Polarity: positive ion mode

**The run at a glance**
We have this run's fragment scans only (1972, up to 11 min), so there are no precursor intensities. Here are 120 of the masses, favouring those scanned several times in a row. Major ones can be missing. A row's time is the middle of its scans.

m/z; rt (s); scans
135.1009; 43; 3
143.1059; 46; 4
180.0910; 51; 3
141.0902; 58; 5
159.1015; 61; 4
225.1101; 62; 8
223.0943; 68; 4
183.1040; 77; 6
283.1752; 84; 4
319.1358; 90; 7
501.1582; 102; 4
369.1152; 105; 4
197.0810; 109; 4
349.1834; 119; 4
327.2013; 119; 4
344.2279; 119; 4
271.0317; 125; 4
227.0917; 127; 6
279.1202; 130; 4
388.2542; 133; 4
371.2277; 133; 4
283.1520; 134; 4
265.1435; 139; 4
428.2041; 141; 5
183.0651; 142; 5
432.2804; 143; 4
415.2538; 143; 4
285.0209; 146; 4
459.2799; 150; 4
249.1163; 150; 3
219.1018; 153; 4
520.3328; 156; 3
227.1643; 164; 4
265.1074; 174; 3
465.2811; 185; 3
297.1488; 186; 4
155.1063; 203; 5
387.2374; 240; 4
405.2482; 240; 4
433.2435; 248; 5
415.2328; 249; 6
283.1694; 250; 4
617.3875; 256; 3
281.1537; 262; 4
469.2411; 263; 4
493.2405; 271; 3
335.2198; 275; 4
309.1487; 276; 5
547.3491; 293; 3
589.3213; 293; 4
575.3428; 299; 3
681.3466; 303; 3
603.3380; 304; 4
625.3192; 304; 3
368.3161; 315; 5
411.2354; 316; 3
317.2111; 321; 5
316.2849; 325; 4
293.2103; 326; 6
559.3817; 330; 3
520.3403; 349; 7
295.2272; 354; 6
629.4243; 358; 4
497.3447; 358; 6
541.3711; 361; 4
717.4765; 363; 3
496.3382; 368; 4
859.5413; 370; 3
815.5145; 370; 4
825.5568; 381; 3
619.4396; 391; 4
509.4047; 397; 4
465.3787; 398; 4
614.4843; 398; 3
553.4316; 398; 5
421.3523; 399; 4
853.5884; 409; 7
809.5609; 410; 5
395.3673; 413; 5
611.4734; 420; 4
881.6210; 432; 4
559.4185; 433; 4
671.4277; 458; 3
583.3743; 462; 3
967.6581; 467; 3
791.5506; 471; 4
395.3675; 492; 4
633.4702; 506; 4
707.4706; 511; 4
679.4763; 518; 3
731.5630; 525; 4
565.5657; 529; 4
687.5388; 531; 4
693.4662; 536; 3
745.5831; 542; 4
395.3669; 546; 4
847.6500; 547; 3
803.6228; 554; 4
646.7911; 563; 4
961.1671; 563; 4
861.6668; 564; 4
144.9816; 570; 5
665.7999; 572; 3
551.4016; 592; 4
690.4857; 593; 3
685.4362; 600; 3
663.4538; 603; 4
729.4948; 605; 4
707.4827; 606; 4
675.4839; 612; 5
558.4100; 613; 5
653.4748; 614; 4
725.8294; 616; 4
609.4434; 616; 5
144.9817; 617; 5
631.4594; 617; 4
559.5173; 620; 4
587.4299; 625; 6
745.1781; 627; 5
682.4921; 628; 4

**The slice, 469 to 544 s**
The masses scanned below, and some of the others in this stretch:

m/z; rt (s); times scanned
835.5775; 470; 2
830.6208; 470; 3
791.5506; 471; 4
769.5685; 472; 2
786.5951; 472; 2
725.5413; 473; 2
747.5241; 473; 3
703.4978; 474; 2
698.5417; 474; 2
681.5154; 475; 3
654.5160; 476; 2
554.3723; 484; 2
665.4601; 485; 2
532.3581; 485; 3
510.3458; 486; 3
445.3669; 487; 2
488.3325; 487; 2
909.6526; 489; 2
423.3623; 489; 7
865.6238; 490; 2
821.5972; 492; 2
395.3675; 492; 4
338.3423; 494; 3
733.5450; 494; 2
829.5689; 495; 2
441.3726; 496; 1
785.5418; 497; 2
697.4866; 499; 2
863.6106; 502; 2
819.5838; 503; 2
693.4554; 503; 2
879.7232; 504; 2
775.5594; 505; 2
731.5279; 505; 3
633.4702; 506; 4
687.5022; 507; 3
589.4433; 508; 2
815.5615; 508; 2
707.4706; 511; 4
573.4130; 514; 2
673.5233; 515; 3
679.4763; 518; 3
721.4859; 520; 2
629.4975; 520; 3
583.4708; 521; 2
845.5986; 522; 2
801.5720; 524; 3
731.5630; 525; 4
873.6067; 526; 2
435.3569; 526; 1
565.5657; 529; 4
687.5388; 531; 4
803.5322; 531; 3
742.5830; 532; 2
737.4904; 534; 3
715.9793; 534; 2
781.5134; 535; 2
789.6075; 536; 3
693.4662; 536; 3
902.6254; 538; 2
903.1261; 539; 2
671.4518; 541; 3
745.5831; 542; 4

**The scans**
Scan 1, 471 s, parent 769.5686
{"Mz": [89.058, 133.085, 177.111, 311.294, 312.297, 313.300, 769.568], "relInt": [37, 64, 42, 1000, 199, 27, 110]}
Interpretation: Tentatively CCCCCCCCCCCCCCCCCC(=O)OCCOCCOCCOCCOCCOCCOCCOCCOCCOCCOCCO or a related isomer (C40H80O13, [M+H]+). (p = 0.67).
Annotated peaks:
769.568: C40H81O13+ precursor
311.294: C20H39O2+
177.111: C8H17O4+
133.085: C6H13O3+

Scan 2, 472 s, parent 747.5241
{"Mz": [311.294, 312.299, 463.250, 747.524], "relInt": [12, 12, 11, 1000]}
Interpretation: Ion formula probably C38H76NaO12+. (p = 0.66).
Annotated peaks:
747.524: C38H76NaO12+ precursor
463.250: C20H40NaO10+
311.294: C20H39O2+

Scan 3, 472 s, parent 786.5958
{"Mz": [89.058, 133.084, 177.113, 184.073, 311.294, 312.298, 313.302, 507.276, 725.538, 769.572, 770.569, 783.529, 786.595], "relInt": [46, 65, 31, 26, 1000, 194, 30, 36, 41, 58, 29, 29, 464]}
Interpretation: Appears at about the same time as scan 1, and together they fit one molecule, C40H80O13, as [M+H]+ there and [M+NH4]+ here. The ion is then C40H84NO13+.
Annotated peaks:
786.595: C40H84NO13+ precursor
725.538: C38H77O12+ loss of C2H7NO
311.294: C20H39O2+
89.058: C4H9O2+

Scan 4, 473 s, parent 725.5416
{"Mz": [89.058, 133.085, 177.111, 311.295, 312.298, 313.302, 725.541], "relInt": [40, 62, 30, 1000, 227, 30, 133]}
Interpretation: Tentatively CCCCCCCCCCCCCCCCCC(=O)OCCOCCOCCOCCOCCOCCOCCOCCOCCOCCO or a related isomer (C38H76O12, [M+H]+). (p = 0.58).
Annotated peaks:
725.541: C38H77O12+ precursor
311.295: C20H39O2+
133.085: C6H13O3+

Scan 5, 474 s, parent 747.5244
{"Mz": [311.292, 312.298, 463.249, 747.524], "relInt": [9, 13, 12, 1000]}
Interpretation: Appears at about the same time as scan 4, and together they fit one molecule, C38H76O12, as [M+H]+ there and [M+Na]+ here. That would make the ion C38H76NaO12+.
Annotated peaks:
747.524: C38H76NaO12+ precursor
463.249: C20H40NaO10+
311.292: C20H39O2+

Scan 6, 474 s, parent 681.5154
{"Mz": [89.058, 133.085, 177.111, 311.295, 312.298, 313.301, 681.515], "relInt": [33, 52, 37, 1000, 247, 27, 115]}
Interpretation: Tentatively CCCCCCCCCCCCCCCCCC(=O)OCCOCCOCCOCCOCCOCCOCCOCCOCCO or a related isomer (C36H72O11, [M+H]+). (p = 0.68).
Annotated peaks:
681.515: C36H73O11+ precursor
311.295: C20H39O2+
133.085: C6H13O3+

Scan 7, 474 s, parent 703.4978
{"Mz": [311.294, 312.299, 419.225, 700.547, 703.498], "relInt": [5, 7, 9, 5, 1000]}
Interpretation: Elutes with scan 6, and the two masses fit one molecule, C36H72O11, as [M+H]+ there and [M+Na]+ here. Tentatively CCCCCCCCCCCCCCCCCC(=O)OCCOCCOCCOCCOCCOCCOCCOCCOCCO or a related isomer (C36H72O11, [M+Na]+). (p = 0.51).
Annotated peaks:
703.498: C36H72NaO11+ precursor
419.225: C18H36NaO9+
311.294: C20H39O2+

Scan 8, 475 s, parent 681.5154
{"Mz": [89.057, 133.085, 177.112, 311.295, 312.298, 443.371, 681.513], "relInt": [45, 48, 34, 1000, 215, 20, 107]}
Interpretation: Tentatively CCCCCCCCCCCCCCCCCC(=O)OCCOCCOCCOCCOCCOCCOCCOCCOCCO or a related isomer (C36H72O11, [M+H]+). (p = 0.68).
Annotated peaks:
681.513: C36H73O11+ precursor
311.295: C20H39O2+
133.085: C6H13O3+

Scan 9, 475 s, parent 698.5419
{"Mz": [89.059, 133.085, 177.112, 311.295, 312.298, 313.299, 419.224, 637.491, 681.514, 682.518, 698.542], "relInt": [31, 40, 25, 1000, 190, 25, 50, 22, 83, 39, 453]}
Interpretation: Comes out with scan 6, and the two masses fit one molecule, C36H72O11, as [M+H]+ there and [M+NH4]+ here. Likely CCCCCCCCCCCCCCCCCC(=O)OCCOCCOCCOCCOCCOCCOCCOCCOCCO or a close isomer (C36H72O11, [M+NH4]+). (p = 0.70).
Annotated peaks:
698.542: C36H76NO11+ precursor
681.514: C36H73O11+ loss of NH3
311.295: C20H39O2+

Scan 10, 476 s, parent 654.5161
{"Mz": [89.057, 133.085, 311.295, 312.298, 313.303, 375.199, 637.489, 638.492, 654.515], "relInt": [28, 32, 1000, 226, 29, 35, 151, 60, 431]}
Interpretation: Likely CCCCCCCCCCCCCCCCCC(=O)OCCOCCOCCOCCOCCOCCOCCOCCO or a close isomer (C34H68O10, [M+NH4]+). (p = 0.72). Likely class: Fatty Acyls.
Annotated peaks:
654.515: C34H72NO10+ precursor
637.489: C34H69O10+ loss of NH3
311.295: C20H39O2+

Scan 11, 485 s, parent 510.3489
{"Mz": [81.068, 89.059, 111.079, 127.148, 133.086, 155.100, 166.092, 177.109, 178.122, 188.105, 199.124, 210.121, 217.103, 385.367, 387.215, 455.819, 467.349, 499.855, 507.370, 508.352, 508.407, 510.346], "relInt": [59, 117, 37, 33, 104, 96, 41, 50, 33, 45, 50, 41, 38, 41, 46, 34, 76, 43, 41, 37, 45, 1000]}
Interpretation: Ion formula probably C25H54NO5P2+. A better scan would help confirm this.

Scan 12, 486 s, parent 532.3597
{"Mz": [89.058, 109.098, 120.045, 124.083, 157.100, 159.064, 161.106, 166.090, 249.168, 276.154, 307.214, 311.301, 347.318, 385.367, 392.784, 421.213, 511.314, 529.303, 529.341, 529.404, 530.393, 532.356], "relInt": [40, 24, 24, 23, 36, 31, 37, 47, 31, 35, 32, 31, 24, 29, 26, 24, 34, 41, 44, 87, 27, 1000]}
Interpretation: Fragments with one fitting formula: 161.106 C10H13N2+, 157.100 C12H13+.

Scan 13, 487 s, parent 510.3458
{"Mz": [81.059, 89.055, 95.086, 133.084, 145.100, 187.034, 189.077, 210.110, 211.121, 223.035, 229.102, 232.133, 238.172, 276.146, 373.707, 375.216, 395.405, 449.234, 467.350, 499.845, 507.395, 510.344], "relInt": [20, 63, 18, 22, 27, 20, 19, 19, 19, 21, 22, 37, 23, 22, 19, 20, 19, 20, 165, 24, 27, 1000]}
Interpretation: Ion formula probably C25H54NO5P2+. A better scan would help confirm this.

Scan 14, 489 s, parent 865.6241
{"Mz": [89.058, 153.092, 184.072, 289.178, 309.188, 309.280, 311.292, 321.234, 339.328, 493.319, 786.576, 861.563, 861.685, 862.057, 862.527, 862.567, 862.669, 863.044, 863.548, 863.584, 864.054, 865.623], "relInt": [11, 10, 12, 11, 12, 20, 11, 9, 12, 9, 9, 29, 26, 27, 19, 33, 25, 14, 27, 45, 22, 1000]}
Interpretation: Ion formula probably C44H90NaO14+. This ion alone may not settle the call.

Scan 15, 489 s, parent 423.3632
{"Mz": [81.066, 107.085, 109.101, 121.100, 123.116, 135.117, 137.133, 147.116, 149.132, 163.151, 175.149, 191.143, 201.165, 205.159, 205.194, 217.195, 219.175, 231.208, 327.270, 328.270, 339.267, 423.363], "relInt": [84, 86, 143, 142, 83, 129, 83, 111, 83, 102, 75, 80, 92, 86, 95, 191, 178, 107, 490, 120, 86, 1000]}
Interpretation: Composition C30H47O+; not identified further. A better scan would help confirm this. (p = 0.92).
Annotated peaks:
423.363: C30H47O+ precursor
339.267: C24H35O+ loss of C6H12
219.175: C15H23O+
217.195: C16H25+
205.194: C15H25+
191.143: C13H19O+
149.132: C11H17+
147.116: C11H15+
135.117: C10H15+
123.116: C9H15+
121.100: C9H13+
109.101: C8H13+
107.085: C8H11+

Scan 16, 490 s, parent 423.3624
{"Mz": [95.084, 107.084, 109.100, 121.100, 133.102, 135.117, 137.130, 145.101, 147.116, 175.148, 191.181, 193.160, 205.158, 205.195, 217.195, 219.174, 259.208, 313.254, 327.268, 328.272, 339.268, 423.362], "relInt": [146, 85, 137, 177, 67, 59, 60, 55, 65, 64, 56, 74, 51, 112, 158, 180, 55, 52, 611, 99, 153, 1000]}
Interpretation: Likely formula C30H46O ([M+H]+, ion C30H47O+). (p = 0.84).
Annotated peaks:
423.362: C30H47O+ precursor
339.268: C24H35O+ loss of C6H12
327.268: C23H35O+ loss of C7H12
219.174: C15H23O+
217.195: C16H25+
205.195: C15H25+
205.158: C14H21O+
175.148: C13H19+
147.116: C11H15+
145.101: C11H13+
135.117: C10H15+
133.102: C10H13+
109.100: C8H13+

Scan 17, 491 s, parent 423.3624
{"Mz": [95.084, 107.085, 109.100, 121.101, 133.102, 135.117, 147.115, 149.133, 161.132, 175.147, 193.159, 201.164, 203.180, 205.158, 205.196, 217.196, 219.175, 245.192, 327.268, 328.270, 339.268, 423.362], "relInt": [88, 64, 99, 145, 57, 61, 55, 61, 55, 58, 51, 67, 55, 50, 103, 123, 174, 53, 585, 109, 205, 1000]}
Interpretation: Likely formula C30H46O ([M+H]+, ion C30H47O+). (p = 0.84).
Annotated peaks:
423.362: C30H47O+ precursor
339.268: C24H35O+ loss of C6H12
327.268: C23H35O+ loss of C7H12
205.158: C14H21O+
203.180: C15H23+
193.159: C13H21O+
175.147: C13H19+
161.132: C12H17+
149.133: C11H17+
147.115: C11H15+
135.117: C10H15+
133.102: C10H13+
121.101: C9H13+
107.085: C8H11+

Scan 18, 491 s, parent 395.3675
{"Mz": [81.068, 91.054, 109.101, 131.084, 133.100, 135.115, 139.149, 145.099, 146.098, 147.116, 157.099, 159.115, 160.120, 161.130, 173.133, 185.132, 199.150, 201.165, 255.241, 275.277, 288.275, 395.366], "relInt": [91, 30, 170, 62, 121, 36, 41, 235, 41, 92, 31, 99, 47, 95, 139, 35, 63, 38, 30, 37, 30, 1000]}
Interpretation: Composition C29H47+; not identified further. A better scan would help confirm this.

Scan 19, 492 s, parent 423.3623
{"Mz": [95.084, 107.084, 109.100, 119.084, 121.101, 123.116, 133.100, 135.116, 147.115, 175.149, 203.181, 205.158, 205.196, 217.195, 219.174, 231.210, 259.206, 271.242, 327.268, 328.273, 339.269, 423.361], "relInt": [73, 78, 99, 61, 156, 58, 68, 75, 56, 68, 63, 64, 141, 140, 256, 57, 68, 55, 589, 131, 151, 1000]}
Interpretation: Likely formula C30H46O ([M+H]+, ion C30H47O+). (p = 0.85).
Annotated peaks:
423.361: C30H47O+ precursor
339.269: C24H35O+ loss of C6H12
327.268: C23H35O+ loss of C7H12
271.242: C20H31+
259.206: C18H27O+
231.210: C17H27+
219.174: C15H23O+
217.195: C16H25+
205.158: C14H21O+
135.116: C10H15+
133.100: C10H13+
123.116: C9H15+
121.101: C9H13+
119.084: C9H11+
109.100: C8H13+
107.084: C8H11+

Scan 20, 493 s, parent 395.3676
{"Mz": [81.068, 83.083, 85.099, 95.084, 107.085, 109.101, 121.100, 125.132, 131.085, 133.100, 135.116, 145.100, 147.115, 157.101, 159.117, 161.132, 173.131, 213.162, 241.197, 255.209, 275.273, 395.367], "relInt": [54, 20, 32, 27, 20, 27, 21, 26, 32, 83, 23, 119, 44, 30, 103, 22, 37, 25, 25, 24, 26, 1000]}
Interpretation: Ion formula probably C29H47+. (p = 0.88).
Annotated peaks:
395.367: C29H47+ precursor
275.273: C20H35+
255.209: C19H27+
213.162: C16H21+
161.132: C12H17+
159.117: C12H15+
157.101: C12H13+
147.115: C11H15+
145.100: C11H13+
135.116: C10H15+
133.100: C10H13+
131.085: C10H11+
125.132: C9H17+
121.100: C9H13+
109.101: C8H13+
107.085: C8H11+
Chance of each structure:
Ikshusterol, CCC(CCC(C)C1CCC2C3C(O)C=C4CC(O)CCC4(C)C3CCC12C)C(C)C as [M+H-2H2O]+ 19%
Stigmast-4-ene-3,6-diol, CCC(CCC(C)C1CCC2C3CC(O)C4=CC(O)CCC4(C)C3CCC12C)C(C)C as [M+H-2H2O]+ 4%
CCC(CCC(C)C1CCC2C3C=CC4=CC=CCC4(C)C3CCC12C)C(C)C as [M+H]+ 4%
none of these 73%

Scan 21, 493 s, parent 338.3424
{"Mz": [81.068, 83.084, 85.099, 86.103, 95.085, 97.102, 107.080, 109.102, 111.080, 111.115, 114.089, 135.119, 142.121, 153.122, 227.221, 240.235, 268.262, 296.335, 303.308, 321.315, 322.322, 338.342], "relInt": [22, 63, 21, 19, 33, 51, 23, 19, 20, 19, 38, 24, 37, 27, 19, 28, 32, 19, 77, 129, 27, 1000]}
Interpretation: Probably FA 22:1 amide, C22H43NO, as [M+H]+.

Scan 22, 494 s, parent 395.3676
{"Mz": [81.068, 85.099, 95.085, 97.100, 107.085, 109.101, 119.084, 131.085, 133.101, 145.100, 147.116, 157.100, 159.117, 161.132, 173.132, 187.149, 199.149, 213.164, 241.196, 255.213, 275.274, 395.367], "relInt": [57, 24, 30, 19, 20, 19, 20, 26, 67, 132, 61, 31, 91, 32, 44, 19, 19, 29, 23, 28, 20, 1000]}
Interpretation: Ion formula probably C29H47+. (p = 0.88).
Annotated peaks:
395.367: C29H47+ precursor
213.164: C16H21+
199.149: C15H19+
173.132: C13H17+
161.132: C12H17+
159.117: C12H15+
157.100: C12H13+
147.116: C11H15+
145.100: C11H13+
133.101: C10H13+
131.085: C10H11+
109.101: C8H13+
107.085: C8H11+
95.085: C7H11+
Chance of each structure:
Ikshusterol, CCC(CCC(C)C1CCC2C3C(O)C=C4CC(O)CCC4(C)C3CCC12C)C(C)C as [M+H-2H2O]+ 19%
Stigmast-4-ene-3,6-diol, CCC(CCC(C)C1CCC2C3CC(O)C4=CC(O)CCC4(C)C3CCC12C)C(C)C as [M+H-2H2O]+ 4%
CCC(CCC(C)C1CCC2C3C=CC4=CC=CCC4(C)C3CCC12C)C(C)C as [M+H]+ 4%
none of these 73%

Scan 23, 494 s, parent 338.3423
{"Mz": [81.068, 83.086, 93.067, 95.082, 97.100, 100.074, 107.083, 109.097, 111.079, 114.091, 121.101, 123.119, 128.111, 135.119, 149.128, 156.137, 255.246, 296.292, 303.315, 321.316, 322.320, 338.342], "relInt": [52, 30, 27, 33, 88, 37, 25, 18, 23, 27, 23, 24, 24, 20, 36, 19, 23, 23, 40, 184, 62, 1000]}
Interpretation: Composition C22H44NO+; not identified further. A better scan would help confirm this.

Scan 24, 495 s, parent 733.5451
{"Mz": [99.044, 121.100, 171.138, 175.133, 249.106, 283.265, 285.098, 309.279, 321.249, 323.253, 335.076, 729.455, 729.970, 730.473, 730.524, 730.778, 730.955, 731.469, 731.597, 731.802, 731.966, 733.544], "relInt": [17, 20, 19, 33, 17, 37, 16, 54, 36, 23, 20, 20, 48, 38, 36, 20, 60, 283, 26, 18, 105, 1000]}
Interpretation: Ion formula probably C38H78NaO11+. This ion alone may not settle the call.

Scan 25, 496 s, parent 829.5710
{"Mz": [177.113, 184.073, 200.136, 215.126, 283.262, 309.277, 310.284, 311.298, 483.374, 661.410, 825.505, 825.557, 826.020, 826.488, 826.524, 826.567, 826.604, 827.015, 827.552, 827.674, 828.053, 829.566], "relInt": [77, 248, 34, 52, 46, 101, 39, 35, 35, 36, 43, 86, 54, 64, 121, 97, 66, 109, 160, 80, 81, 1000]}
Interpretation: Tentatively the lipid PC 36:5;O2 (C44H78NO10P, [M+NH4]+).

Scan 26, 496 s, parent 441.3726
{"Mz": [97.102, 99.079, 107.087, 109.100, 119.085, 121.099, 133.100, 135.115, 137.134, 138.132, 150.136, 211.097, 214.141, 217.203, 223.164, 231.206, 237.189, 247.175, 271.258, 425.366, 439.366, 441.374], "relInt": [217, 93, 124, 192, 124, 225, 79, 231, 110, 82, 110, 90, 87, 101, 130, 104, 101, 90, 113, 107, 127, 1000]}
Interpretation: Ion formula probably C30H49O2+.

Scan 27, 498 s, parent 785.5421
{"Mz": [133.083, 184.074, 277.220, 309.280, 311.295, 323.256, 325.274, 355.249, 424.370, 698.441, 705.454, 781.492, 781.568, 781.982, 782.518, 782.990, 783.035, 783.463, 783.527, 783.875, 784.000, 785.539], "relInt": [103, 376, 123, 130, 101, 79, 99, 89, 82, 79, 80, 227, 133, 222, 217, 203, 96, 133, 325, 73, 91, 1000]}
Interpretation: Ion formula probably C42H78N2O9P+.

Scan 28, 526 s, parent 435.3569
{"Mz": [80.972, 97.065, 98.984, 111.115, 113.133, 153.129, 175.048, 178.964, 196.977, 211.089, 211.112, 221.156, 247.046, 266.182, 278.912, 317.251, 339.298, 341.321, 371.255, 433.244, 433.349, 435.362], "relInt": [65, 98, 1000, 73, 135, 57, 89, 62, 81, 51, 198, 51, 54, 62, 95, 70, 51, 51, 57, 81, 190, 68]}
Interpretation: Fragments with one fitting formula: 113.133 C8H17+, 97.065 C6H9O+.

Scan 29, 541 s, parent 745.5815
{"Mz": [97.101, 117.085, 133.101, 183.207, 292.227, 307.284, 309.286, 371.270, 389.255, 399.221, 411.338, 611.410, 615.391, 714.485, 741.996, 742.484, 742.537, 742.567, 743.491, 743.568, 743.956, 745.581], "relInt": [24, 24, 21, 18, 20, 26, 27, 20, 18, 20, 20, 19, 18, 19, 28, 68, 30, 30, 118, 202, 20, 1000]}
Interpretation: Fragments with one fitting formula: 133.101 C10H13+, 97.101 C7H13+.

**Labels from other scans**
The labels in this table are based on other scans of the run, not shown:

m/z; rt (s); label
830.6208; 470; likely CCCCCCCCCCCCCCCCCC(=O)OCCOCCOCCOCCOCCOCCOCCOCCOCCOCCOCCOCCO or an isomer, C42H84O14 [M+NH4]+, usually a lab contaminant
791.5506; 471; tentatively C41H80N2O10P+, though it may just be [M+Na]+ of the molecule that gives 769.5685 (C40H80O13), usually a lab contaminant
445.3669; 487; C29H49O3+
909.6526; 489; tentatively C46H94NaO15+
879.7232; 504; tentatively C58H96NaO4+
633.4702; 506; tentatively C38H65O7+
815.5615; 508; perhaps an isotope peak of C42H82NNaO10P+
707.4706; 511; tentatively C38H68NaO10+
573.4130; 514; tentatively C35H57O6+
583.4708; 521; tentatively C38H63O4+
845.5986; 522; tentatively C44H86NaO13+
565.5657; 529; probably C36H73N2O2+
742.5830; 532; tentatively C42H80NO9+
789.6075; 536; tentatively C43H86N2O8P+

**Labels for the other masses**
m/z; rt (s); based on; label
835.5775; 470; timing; probably [M+Na]+ of the molecule that gives 830.6208 (C42H84O14), usually a lab contaminant
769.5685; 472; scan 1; tentatively CCCCCCCCCCCCCCCCCC(=O)OCCOCCOCCOCCOCCOCCOCCOCCOCCOCCOCCO or an isomer, C40H80O13 [M+H]+, usually a lab contaminant
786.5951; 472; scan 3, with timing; probably [M+NH4]+ of the molecule that gives 769.5685 (C40H80O13), usually a lab contaminant
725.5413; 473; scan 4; tentatively CCCCCCCCCCCCCCCCCC(=O)OCCOCCOCCOCCOCCOCCOCCOCCOCCOCCO or an isomer, C38H76O12 [M+H]+, usually a lab contaminant
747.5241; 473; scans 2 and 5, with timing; probably [M+Na]+ of the molecule that gives 725.5413 (C38H76O12), usually a lab contaminant
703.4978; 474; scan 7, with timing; probably [M+Na]+ of the molecule that gives 698.5417 (C36H72O11), usually a lab contaminant
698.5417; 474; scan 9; likely CCCCCCCCCCCCCCCCCC(=O)OCCOCCOCCOCCOCCOCCOCCOCCOCCO or an isomer, C36H72O11 [M+NH4]+, usually a lab contaminant
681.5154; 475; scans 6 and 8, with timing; probably [M+H]+ of the molecule that gives 698.5417 (C36H72O11), usually a lab contaminant
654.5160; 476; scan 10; likely CCCCCCCCCCCCCCCCCC(=O)OCCOCCOCCOCCOCCOCCOCCOCCO or an isomer, C34H68O10 [M+NH4]+, usually a lab contaminant
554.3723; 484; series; likely an ethoxylated polymer, in a series with steps of C2H4O
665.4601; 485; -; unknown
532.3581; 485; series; likely an ethoxylated polymer, in a series with steps of C2H4O
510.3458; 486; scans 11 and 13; tentatively C25H54NO5P2+, in a PEG-type series, so probably a contaminant
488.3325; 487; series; likely an ethoxylated polymer, in a series with steps of C2H4O
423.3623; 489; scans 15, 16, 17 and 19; probably C30H46O [M+H]+
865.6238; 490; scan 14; tentatively C44H90NaO14+
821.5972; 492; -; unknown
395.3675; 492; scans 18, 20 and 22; probably C29H47+
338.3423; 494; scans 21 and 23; likely FA 22:1 amide, C22H43NO [M+H]+, usually a lab contaminant
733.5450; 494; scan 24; tentatively C38H78NaO11+
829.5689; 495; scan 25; tentatively PC 36:5;O2, C44H78NO10P [M+NH4]+
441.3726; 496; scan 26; tentatively C30H49O2+
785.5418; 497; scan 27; tentatively C42H78N2O9P+
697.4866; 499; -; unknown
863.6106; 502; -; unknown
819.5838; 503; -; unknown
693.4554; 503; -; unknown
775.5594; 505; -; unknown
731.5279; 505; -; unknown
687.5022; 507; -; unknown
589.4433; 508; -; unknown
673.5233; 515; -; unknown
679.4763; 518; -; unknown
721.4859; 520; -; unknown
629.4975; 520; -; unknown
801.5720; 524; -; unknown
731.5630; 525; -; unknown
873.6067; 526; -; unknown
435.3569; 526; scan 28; unknown
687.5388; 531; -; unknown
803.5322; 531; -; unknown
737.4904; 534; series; likely an ethoxylated polymer, in a series with steps of C2H4O
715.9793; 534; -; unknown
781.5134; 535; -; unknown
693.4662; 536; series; likely an ethoxylated polymer, in a series with steps of C2H4O
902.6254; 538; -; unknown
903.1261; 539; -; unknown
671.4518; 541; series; likely an ethoxylated polymer, in a series with steps of C2H4O
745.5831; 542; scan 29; unknown

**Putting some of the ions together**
- At 470 s, 2 masses probably come from one molecule, likely CCCCCCCCCCCCCCCCCC(=O)OCCOCCOCCOCCOCCOCCOCCOCCOCCOCCOCCOCCO or an isomer (C42H84O14), usually a lab contaminant: 830.6208 [M+NH4]+ and 835.5775 [M+Na]+.
- At 472 s, 2 masses probably come from one molecule, tentatively CCCCCCCCCCCCCCCCCC(=O)OCCOCCOCCOCCOCCOCCOCCOCCOCCOCCOCCO or an isomer (C40H80O13), usually a lab contaminant: 769.5685 [M+H]+ and 786.5951 [M+NH4]+.
- At 473 s, 2 masses probably come from one molecule, tentatively CCCCCCCCCCCCCCCCCC(=O)OCCOCCOCCOCCOCCOCCOCCOCCOCCOCCO or an isomer (C38H76O12), usually a lab contaminant: 725.5413 [M+H]+ and 747.5241 [M+Na]+.
- At 474 s, 3 masses probably come from one molecule, likely CCCCCCCCCCCCCCCCCC(=O)OCCOCCOCCOCCOCCOCCOCCOCCOCCO or an isomer (C36H72O11), usually a lab contaminant: 698.5417 [M+NH4]+, 681.5154 [M+H]+ and 703.4978 [M+Na]+.